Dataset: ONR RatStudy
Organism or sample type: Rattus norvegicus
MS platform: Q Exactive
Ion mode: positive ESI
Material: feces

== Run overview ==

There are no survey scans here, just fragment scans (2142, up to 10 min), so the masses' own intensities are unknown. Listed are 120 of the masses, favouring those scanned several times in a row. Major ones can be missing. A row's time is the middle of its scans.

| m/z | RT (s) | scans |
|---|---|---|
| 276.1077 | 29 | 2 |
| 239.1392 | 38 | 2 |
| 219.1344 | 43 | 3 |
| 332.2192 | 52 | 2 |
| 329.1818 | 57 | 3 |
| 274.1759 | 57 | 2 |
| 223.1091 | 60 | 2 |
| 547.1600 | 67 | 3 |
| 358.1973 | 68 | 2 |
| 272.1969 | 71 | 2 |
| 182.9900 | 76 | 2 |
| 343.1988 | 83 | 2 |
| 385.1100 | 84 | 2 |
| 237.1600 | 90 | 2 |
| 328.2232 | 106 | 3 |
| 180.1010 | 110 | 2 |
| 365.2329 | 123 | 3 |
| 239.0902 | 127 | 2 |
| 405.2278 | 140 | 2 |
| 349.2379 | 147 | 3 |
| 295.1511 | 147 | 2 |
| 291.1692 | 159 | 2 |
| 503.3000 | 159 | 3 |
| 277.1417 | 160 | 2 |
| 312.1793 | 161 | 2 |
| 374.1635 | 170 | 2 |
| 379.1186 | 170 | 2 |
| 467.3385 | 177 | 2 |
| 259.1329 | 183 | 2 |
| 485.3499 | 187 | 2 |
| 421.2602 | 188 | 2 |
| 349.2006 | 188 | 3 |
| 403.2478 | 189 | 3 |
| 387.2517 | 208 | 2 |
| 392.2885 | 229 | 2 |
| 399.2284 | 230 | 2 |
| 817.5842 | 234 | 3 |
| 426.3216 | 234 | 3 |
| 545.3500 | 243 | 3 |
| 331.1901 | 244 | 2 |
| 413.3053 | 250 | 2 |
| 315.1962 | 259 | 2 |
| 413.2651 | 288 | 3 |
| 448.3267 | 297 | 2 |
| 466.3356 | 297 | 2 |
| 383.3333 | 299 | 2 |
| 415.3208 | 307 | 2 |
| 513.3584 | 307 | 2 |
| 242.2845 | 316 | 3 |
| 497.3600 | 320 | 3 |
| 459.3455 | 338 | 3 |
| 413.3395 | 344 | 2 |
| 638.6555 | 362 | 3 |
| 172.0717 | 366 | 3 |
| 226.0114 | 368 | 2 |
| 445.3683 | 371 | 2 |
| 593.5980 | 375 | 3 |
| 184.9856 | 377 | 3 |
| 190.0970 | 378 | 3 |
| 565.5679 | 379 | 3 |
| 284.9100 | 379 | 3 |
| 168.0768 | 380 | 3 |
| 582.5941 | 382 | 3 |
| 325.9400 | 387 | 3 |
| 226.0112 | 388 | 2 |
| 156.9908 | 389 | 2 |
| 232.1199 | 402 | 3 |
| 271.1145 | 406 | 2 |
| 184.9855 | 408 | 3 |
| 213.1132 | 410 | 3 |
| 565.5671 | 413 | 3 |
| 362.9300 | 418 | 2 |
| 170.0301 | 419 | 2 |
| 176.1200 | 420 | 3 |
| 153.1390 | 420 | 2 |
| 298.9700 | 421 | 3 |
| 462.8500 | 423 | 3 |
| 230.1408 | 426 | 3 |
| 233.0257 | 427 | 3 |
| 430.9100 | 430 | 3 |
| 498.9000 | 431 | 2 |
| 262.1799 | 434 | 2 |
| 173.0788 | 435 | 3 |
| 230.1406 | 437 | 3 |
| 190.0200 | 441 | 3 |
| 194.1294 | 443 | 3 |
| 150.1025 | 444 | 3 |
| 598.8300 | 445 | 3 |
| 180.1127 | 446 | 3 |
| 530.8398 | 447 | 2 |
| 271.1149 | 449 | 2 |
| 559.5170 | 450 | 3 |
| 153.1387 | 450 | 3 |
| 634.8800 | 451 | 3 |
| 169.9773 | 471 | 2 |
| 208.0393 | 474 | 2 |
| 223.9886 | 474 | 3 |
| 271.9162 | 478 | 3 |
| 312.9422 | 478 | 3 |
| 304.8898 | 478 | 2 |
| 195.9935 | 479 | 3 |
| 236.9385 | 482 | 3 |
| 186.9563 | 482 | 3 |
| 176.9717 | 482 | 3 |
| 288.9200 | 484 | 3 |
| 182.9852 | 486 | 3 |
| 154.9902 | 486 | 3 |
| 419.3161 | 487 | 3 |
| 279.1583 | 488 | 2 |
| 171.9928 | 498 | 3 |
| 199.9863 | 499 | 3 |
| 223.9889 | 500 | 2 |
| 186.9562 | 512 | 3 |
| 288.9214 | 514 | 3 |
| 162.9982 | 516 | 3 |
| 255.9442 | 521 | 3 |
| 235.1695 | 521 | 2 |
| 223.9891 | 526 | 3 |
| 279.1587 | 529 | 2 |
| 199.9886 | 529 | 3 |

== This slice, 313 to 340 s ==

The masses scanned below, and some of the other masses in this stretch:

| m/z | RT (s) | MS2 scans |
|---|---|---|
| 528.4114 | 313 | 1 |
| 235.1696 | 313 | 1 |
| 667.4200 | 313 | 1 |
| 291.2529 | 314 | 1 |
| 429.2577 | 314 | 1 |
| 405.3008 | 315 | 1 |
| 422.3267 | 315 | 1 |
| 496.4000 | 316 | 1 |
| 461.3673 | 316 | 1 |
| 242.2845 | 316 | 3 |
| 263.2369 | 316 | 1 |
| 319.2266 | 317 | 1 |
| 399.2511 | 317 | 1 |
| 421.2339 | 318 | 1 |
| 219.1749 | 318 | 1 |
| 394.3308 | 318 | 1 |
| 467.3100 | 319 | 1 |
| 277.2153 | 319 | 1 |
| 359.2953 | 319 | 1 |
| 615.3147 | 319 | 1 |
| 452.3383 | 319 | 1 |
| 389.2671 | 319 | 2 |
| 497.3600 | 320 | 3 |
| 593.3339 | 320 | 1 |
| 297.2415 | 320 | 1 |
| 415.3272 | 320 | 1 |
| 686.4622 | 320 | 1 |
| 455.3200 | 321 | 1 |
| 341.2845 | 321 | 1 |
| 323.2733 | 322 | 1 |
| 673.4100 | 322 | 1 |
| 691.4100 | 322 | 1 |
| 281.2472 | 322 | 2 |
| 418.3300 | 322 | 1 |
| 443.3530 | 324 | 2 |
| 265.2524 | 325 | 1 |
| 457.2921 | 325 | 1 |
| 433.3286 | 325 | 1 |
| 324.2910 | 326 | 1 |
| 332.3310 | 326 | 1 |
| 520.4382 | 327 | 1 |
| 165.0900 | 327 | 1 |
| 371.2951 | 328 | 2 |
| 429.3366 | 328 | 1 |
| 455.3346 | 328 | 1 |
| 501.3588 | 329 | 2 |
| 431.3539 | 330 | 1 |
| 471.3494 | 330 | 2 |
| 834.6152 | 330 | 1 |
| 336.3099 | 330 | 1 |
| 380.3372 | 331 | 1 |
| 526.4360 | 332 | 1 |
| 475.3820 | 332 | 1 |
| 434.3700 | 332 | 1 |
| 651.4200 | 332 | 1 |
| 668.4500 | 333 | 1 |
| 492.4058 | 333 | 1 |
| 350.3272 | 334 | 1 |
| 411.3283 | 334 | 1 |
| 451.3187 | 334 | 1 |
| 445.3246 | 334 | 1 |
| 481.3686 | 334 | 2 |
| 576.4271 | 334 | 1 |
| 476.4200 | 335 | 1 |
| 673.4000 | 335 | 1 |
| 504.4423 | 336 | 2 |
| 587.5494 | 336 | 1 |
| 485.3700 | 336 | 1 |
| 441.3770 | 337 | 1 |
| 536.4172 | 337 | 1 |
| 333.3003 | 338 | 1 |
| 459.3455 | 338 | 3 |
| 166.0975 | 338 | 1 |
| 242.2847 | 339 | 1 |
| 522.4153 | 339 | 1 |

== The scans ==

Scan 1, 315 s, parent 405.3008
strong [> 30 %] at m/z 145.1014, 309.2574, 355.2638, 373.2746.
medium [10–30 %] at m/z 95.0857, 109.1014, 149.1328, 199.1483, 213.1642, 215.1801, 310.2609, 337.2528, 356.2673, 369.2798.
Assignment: Assigned product ions: 355.2638 C24H35O2+, 309.2574 C23H33+. Level 2: methyl (3alpha)-3-hydroxy-12-oxocholan-24-oate | C25H40O4 | [M+H]+ | COC(=O)CCC(C)C1CCC2C3CCC4CC(O)CCC4(C)C3CC(=O)C12C

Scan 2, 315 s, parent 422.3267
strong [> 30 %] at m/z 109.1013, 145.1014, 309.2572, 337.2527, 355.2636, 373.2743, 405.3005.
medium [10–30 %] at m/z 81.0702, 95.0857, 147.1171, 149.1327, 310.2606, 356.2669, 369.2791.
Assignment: Comes out with scan 1, and together they fit one molecule, C25H40O4, as [M+H]+ there and [M+NH4]+ here. Losses from the precursor: NH3 to 405.3005. Assigned product ions: 405.3005 C25H41O4+, 373.2743 C24H37O3+, 355.2636 C24H35O2+, 309.2572 C23H33+. [M+NH4]+ of C25H40O4; probably methyl (3alpha)-3-hydroxy-12-oxocholan-24-oate, COC(=O)CCC(C)C1CCC2C3CCC4CC(O)CCC4(C)C3CC(=O)C12C or a near isomer. (p = 0.90). Likely class: Steroids and steroid derivatives.
Chance of each structure for C25H40O4 [M+NH4]+:
0.35 methyl (3alpha)-3-hydroxy-12-oxocholan-24-oate, COC(=O)CCC(C)C1CCC2C3CCC4CC(O)CCC4(C)C3CC(=O)C12C
0.09 COC1CCC2(C)C(CCC3C2CC(=O)C2(C)C(C(C)CCC(=O)O)CCC32)C1
0.03 COC(=O)CCC(C)C1CCC2C3CCC4CCCCC4(C)C3C(O)C(=O)C12C
0.53 other

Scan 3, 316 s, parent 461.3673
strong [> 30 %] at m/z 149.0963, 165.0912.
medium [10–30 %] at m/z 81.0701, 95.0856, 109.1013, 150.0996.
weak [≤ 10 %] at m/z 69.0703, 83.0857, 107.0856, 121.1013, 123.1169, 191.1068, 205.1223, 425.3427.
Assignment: Small ions: 121.1013 C9H13+, 109.1013 C8H13+, 95.0856 C7H11+, 81.0701 C6H9+, 69.0703 C5H9+.

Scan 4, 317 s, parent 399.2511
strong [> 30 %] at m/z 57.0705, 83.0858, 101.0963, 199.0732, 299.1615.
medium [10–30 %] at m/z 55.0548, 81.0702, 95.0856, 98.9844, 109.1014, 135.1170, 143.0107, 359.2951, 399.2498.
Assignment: Assigned ions: 299.1615 C12H28O6P+, 199.0732 C6H16O5P+, 101.0963 C6H13O+, 83.0858 C6H11+, 57.0705 C4H9+, 55.0548 C4H7+. C18H39O7P, seen as [M+H]+; assigned to Tri(butoxyethyl)phosphate, CCCCOCCOP(=O)(OCCOCCCC)OCCOCCCC. (p = 0.92). Likely class: Organic phosphoric acids and derivatives.
Chance of each structure for C18H39O7P [M+H]+:
0.92 Tri(butoxyethyl)phosphate, CCCCOCCOP(=O)(OCCOCCCC)OCCOCCCC
0.08 other

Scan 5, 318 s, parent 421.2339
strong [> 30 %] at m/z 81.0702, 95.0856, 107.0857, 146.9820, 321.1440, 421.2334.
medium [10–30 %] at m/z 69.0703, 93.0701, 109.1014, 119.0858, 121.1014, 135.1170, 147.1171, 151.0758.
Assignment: Comes out with scan 4, and together they fit one molecule, C18H39O7P, as [M+H]+ there and [M+Na]+ here. C18H39O7P, seen as [M+Na]+; assigned to Tri(butoxyethyl)phosphate, CCCCOCCOP(=O)(OCCOCCCC)OCCOCCCC. A better scan would help confirm this. (p = 0.91).
Chance of each structure for C18H39O7P [M+Na]+:
0.91 Tri(butoxyethyl)phosphate, CCCCOCCOP(=O)(OCCOCCCC)OCCOCCCC
0.09 other

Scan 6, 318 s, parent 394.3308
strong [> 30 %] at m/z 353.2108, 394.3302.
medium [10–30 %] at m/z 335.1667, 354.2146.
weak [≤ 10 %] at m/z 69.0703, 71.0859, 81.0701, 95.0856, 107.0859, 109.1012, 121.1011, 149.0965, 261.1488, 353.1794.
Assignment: Best ion formula, uncertain: C22H45NNaO3+. This ion alone may not settle the call.

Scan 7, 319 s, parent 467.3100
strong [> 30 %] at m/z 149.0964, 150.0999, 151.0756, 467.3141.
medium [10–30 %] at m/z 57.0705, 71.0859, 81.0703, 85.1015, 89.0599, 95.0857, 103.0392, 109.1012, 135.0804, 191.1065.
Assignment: Small ions: 95.0857 C7H11+, 85.1015 C6H13+, 81.0703 C6H9+, 71.0859 C5H11+, 57.0705 C4H9+. Formula candidates: C25H43N2O6+, score 0.13.

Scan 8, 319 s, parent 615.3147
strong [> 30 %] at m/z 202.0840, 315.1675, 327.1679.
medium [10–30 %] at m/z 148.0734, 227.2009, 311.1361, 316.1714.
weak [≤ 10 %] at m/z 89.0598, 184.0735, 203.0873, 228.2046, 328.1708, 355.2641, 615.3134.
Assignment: Peaks explained: 202.0840 C10H13NNaO2+, 148.0734 C7H11NNaO+. Likely formula C33H44N4O6 ([M+Na]+, ion C33H44N4NaO6+). (p = 0.96). Likely class: Tetrapyrroles and derivatives.
Chance of each structure for C33H44N4O6 [M+Na]+:
0.14 C=CC1=C(C)C(Cc2[nH]c(CC3=C(CCC(=O)O)C(C)C(=CC4NC(=O)C(C)C4CC)N3)c(CCC(=O)O)c2C)NC1=O
0.86 other

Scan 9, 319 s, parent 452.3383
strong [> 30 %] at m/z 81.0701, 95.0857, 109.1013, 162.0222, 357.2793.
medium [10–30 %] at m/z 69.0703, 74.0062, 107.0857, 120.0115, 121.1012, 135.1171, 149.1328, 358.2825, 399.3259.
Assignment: Peaks explained: 357.2793 C24H37O2+, 121.1012 C9H13+, 109.1013 C8H13+, 107.0857 C8H11+, 95.0857 C7H11+, 81.0701 C6H9+. Likely formula C26H42O5 ([M+NH4]+, ion C26H46NO5+). (p = 0.76). Likely class: Steroids and steroid derivatives.
Chance of each structure for C26H42O5 [M+NH4]+:
0.14 CC(=O)OC1CC2CC(O)CCC2(C)C2CCC3(C)C(C(C)CCC(=O)O)CCC3C12
0.07 CC(=O)OC1CC2C(CCC3CC(O)CCC32C)C2CCC(C(C)CCC(=O)O)C12C
0.03 CC(=O)OC1CCC2(C)C3CCC4(C)C(C(C)CCC(=O)O)CCC4C3CCC2(O)C1
0.76 other

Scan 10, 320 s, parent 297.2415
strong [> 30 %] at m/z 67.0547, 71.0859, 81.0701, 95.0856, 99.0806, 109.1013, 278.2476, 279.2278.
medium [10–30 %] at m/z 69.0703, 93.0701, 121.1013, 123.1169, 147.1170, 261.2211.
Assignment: Losses from the precursor: 2 H2O to 261.2211. Fragment formulas: 109.1013 C8H13+, 95.0856 C7H11+, 81.0701 C6H9+, 67.0547 C5H7+. Ion formula C18H33O3+; adduct and structure open. (p = 1.00)

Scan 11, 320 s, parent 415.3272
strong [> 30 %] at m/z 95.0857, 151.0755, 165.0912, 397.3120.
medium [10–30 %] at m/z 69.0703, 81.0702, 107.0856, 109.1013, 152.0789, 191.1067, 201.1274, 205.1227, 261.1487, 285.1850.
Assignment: Small ions: 109.1013 C8H13+, 107.0856 C8H11+, 95.0857 C7H11+, 81.0702 C6H9+, 69.0703 C5H9+. Formula candidates: C21H43N4O4+, score 0.09.

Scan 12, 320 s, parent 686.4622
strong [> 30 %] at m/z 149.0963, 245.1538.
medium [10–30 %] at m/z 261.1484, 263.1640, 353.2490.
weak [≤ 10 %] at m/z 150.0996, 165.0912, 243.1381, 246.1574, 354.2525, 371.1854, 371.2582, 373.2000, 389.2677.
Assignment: Best ion formula, uncertain: C40H64NO8+. A better scan would help confirm this. (p = 0.70)

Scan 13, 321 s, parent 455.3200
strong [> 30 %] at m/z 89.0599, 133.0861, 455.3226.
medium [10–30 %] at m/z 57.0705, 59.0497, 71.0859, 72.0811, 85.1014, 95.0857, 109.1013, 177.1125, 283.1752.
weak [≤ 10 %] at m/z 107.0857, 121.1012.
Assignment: Small ions: 109.1013 C8H13+, 89.0599 C4H9O2+, 85.1014 C6H13+, 71.0859 C5H11+, 57.0705 C4H9+. Commonly read as 89.0599 (polyethylene glycol unit), though other structures fit.

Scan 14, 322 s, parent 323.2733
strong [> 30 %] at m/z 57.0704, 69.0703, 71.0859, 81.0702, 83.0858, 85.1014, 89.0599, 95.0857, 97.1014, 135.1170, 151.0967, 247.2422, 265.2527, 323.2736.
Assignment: Ion formula C24H35+; adduct and structure open. This ion alone may not settle the call. (p = 0.90)

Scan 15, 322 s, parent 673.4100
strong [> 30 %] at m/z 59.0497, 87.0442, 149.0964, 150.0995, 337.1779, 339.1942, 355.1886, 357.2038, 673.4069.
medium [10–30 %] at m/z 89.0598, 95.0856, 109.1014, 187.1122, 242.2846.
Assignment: Best ion formula, uncertain: C40H58NaO7+. This ion alone may not settle the call. (p = 0.66)

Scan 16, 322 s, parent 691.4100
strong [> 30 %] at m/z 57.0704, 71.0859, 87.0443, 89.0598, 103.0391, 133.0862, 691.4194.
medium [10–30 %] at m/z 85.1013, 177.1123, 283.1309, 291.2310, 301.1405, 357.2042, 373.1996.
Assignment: Small ions: 103.0391 C4H7O3+, 89.0598 C4H9O2+, 87.0443 C4H7O2+, 71.0859 C5H11+, 57.0704 C4H9+. Commonly read as 89.0598 (polyethylene glycol unit), though other structures fit.

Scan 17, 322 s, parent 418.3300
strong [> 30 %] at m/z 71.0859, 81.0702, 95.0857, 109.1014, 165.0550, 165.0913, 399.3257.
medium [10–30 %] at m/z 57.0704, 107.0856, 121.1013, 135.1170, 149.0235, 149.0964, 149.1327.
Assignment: Assigned ions: 165.0913 C10H13O2+, 165.0550 C9H9O3+, 109.1014 C8H13+, 95.0857 C7H11+, 81.0702 C6H9+, 71.0859 C5H11+. Ion formula C26H44NO3+; adduct and structure open. (p = 0.98)

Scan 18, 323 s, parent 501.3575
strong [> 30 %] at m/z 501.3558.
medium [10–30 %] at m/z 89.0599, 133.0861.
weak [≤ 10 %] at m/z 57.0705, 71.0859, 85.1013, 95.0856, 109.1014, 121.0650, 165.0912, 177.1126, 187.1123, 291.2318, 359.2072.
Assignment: Best ion formula, uncertain: C29H50NaO5+. A better scan would help confirm this. (p = 0.68)

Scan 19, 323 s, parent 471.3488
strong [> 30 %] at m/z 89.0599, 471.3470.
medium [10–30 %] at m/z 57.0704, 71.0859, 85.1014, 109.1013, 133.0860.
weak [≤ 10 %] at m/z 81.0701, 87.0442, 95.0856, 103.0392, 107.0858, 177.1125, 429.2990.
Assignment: Assigned product ions: 109.1013 C8H13+, 85.1014 C6H13+, 71.0859 C5H11+, 57.0704 C4H9+. Ion formula C30H47O4+; adduct and structure open. (p = 1.00).
Chance of each structure for C30H46O4 [M+H]+:
0.11 enoxolone, CC1(C(=O)O)CCC2(C)CCC3(C)C(=CC(=O)C4C5(C)CCC(O)C(C)(C)C5CCC43C)C2C1
0.09 Koetjapic acid, C=C(C)C1CCC2(C)C(CC=C3C4CC(C)(C(=O)O)CCC4(C)CCC32C)C1(C)CCC(=O)O
0.06 C=C(C)C1CCC2(C(=O)O)CCC3(C)C(CCC4C(C)(CCC(=O)O)C(C(=C)C)CCC43C)C12
0.74 other

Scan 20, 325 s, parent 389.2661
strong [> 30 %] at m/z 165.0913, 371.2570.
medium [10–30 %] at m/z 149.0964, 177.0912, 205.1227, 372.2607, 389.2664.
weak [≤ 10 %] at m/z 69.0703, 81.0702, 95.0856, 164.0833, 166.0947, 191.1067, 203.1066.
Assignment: Losses from the precursor: H2O to 371.2570. Assigned ions: 371.2570 C24H35O3+, 205.1227 C13H17O2+, 165.0913 C10H13O2+, 149.0964 C10H13O+. Likely formula C24H36O4 ([M+H]+, ion C24H37O4+). (p = 0.89). Likely class: Prenol lipids.
Chance of each structure for C24H36O4 [M+H]+:
0.15 CC(=CCCC(C)CCCC1(C)CCc2c(C)c(O)c(C)c(C)c2O1)C(=O)O (in silico)
0.85 other

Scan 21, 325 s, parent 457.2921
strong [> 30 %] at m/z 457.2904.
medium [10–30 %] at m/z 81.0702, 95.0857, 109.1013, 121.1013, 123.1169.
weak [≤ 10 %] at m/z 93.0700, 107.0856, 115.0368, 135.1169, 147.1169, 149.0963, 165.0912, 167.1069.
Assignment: Small ions: 123.1169 C9H15+, 121.1013 C9H13+, 109.1013 C8H13+, 95.0857 C7H11+, 81.0702 C6H9+. Formula candidates: C23H41N2O7+, score 0.10.

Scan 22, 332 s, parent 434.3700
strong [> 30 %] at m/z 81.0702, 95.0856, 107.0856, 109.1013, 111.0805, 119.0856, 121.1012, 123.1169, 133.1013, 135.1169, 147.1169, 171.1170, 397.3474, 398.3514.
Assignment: Best ion formula, uncertain: C28H49O3+. The selected precursor is its M+1 isotope peak. (p = 0.58)

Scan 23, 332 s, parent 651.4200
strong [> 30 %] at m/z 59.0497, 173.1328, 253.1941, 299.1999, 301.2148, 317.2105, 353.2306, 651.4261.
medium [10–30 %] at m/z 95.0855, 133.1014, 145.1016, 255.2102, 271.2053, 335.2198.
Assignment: Small ions: 173.1328 C13H17+, 145.1016 C11H13+, 133.1014 C10H13+, 95.0855 C7H11+, 59.0497 C3H7O+.

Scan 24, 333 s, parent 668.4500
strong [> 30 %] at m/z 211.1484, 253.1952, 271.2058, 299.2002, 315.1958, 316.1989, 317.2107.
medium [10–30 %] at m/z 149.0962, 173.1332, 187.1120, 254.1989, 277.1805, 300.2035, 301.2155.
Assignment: Likely formula C40H58O7 ([M+NH4]+, ion C40H62NO7+). A better scan would help confirm this. (p = 0.85)

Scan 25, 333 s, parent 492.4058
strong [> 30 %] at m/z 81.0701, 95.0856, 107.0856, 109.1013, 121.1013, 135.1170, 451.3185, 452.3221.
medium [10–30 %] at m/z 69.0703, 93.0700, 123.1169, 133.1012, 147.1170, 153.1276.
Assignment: Fragment formulas: 109.1013 C8H13+, 81.0701 C6H9+. Likely formula C30H50O4 ([M+NH4]+, ion C30H54NO4+). (p = 0.94) Likely class: Prenol lipids.

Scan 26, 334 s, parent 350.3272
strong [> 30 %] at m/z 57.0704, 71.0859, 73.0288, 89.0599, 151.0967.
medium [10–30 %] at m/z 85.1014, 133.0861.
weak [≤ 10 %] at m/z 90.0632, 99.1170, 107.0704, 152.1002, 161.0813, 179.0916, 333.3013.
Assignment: Peaks explained: 151.0967 C6H15O4+, 73.0288 C3H5O2+, 71.0859 C5H11+, 57.0704 C4H9+. [M+NH4]+ of C19H40O4; a weak lead is 2-[2-(2-tridecoxyethoxy)ethoxy]ethanol, CCCCCCCCCCCCCOCCOCCOCCO or something close to it. (p = 0.64)

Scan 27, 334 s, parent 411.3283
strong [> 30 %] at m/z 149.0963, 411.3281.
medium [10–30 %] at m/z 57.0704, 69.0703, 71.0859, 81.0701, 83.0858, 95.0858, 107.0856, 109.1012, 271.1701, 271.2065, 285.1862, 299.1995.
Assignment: Small ions: 109.1012 C8H13+, 107.0856 C8H11+, 95.0858 C7H11+, 81.0701 C6H9+, 69.0703 C5H9+.

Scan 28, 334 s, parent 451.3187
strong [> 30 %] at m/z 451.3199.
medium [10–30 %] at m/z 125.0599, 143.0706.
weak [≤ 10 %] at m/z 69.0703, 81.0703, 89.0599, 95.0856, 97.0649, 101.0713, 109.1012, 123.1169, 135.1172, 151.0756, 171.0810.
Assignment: Ion formula C30H43O3+; adduct and structure open. A better scan would help confirm this. (p = 0.95)

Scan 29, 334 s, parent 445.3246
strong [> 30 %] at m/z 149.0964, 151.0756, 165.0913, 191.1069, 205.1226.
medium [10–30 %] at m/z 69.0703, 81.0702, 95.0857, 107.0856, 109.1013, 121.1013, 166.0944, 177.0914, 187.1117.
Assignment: Small ions: 149.0964 C10H13O+, 109.1013 C8H13+, 95.0857 C7H11+, 81.0702 C6H9+, 69.0703 C5H9+. Formula candidates: C23H45N2O6+, score 0.09.

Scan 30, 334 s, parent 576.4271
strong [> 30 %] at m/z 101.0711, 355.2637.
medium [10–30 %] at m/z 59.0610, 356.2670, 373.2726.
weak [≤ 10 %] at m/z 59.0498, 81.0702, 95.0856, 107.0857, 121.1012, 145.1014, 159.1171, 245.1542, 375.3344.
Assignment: Small ions: 145.1014 C11H13+, 101.0711 C4H9N2O+, 81.0702 C6H9+, 59.0610 C2H7N2+, 59.0498 C3H7O+.

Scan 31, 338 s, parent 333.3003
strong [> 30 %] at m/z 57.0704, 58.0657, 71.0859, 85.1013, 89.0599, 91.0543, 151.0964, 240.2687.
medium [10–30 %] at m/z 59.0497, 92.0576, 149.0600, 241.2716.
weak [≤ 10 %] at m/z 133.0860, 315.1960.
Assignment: Appears at about the same time as scan 26, and together they fit one molecule, C19H40O4, as [M+NH4]+ there and [M+H]+ here. Peaks explained: 151.0964 C6H15O4+, 91.0543 C7H7+, 85.1013 C6H13+, 71.0859 C5H11+, 59.0497 C3H7O+, 57.0704 C4H9+. [M+H]+ of C19H40O4; a weak lead is 2-[2-(2-tridecoxyethoxy)ethoxy]ethanol, CCCCCCCCCCCCCOCCOCCOCCO or something close to it. (p = 0.54) Likely class: Organooxygen compounds.

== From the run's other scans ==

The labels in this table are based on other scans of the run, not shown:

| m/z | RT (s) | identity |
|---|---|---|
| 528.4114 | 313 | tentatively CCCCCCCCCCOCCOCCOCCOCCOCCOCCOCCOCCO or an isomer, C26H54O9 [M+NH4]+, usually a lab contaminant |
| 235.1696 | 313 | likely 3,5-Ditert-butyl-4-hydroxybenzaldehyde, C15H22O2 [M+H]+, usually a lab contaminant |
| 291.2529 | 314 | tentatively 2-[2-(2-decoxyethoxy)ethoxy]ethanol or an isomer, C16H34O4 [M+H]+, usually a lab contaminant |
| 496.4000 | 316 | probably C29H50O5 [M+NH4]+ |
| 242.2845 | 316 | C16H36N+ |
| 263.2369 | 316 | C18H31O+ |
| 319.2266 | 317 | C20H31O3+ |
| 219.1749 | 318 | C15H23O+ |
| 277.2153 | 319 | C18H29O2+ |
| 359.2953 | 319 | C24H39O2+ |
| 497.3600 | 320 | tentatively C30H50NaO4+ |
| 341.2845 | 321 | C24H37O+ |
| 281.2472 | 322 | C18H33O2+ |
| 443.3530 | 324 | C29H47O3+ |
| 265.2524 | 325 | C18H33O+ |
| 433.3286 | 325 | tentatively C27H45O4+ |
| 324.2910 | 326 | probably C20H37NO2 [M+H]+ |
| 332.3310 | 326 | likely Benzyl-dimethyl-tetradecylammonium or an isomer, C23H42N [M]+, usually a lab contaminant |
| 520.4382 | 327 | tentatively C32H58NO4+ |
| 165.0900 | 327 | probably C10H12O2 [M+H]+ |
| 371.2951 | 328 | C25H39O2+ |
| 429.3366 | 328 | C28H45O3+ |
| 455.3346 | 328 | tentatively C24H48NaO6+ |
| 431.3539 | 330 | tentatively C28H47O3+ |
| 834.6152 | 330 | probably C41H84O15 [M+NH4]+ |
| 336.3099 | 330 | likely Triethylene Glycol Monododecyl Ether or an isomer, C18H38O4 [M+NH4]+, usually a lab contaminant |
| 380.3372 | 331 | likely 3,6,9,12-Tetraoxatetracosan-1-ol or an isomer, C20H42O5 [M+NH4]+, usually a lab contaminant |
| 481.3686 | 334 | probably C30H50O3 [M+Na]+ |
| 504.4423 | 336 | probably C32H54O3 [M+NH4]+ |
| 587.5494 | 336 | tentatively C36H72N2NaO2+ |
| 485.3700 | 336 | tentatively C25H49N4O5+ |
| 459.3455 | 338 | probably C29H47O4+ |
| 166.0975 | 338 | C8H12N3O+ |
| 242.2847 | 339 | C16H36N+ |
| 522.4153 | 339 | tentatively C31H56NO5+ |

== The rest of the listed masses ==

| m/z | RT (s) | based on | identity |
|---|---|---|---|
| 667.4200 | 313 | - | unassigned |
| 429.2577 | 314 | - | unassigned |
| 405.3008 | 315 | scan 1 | putatively methyl (3alpha)-3-hydroxy-12-oxocholan-24-oate, C25H40O4 [M+H]+ |
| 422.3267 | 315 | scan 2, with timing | probably [M+NH4]+ of the molecule that gives 405.3008 (C25H40O4) |
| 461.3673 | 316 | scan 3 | unassigned |
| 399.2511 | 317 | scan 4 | Tri(butoxyethyl)phosphate, C18H39O7P [M+H]+, usually a lab contaminant |
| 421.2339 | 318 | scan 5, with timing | probably [M+Na]+ of the molecule that gives 399.2511 (Tri(butoxyethyl)phosphate), usually a lab contaminant |
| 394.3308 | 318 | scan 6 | tentatively C22H45NNaO3+ |
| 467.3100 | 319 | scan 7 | unassigned |
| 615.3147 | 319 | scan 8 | probably C33H44N4O6 [M+Na]+ |
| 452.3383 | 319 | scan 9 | probably C26H42O5 [M+NH4]+ |
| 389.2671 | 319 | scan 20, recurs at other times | probably C24H36O4 [M+H]+ (perhaps background, or a peak's tail) |
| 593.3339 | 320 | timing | probably [M+H]+ of the molecule that gives 615.3147 (C33H44N4O6) |
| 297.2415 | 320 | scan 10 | C18H33O3+ |
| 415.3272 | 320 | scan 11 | unassigned |
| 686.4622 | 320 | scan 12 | tentatively C40H64NO8+ |
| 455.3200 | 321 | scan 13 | unassigned |
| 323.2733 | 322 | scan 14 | probably C24H35+ |
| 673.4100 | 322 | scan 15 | tentatively C40H58NaO7+ |
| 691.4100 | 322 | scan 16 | unassigned |
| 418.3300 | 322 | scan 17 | C26H44NO3+ |
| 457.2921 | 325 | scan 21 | unassigned |
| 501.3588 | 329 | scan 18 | tentatively C29H50NaO5+ |
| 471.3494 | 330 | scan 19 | C30H47O4+ |
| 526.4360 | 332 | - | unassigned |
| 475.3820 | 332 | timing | probably [M+H]+ of the molecule that gives 492.4058 (C30H50O4) |
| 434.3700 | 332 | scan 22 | perhaps an isotope peak of C28H49O3+ |
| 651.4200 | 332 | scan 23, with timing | probably [M+H]+ of the molecule that gives 668.4500 (C40H58O7) |
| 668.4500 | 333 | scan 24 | probably C40H58O7 [M+NH4]+ |
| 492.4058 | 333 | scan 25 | probably C30H50O4 [M+NH4]+ |
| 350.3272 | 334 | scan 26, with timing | probably [M+NH4]+ of the molecule that gives 333.3003 (tentatively 2-[2-(2-tridecoxyethoxy)ethoxy]ethanol or an isomer), usually a lab contaminant |
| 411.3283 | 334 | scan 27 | unassigned |
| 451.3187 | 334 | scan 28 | probably C30H43O3+ |
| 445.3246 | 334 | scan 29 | unassigned |
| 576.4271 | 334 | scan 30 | unassigned |
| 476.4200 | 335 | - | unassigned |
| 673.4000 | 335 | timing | probably [M+Na]+ of the molecule that gives 668.4500 (C40H58O7) |
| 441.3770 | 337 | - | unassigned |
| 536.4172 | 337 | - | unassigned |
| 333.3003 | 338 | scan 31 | tentatively 2-[2-(2-tridecoxyethoxy)ethoxy]ethanol or an isomer, C19H40O4 [M+H]+, usually a lab contaminant |

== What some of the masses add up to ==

- At 315 s, 2 masses probably come from one molecule, putatively methyl (3alpha)-3-hydroxy-12-oxocholan-24-oate (C25H40O4): 405.3008 [M+H]+ and 422.3267 [M+NH4]+.
- At 317 s, 2 masses probably come from one molecule, Tri(butoxyethyl)phosphate (C18H39O7P), usually a lab contaminant: 399.2511 [M+H]+ and 421.2339 [M+Na]+.
- At 319 s, 2 masses probably come from one molecule, C33H44N4O6: 615.3147 [M+Na]+ and 593.3339 [M+H]+.
- At 333 s, 3 masses probably come from one molecule, C40H58O7: 668.4500 [M+NH4]+, 651.4200 [M+H]+ and 673.4000 [M+Na]+.
- At 333 s, 2 masses probably come from one molecule, C30H50O4: 492.4058 [M+NH4]+ and 475.3820 [M+H]+.
- At 338 s, 2 masses probably come from one molecule, tentatively 2-[2-(2-tridecoxyethoxy)ethoxy]ethanol or an isomer (C19H40O4), usually a lab contaminant: 333.3003 [M+H]+ and 350.3272 [M+NH4]+.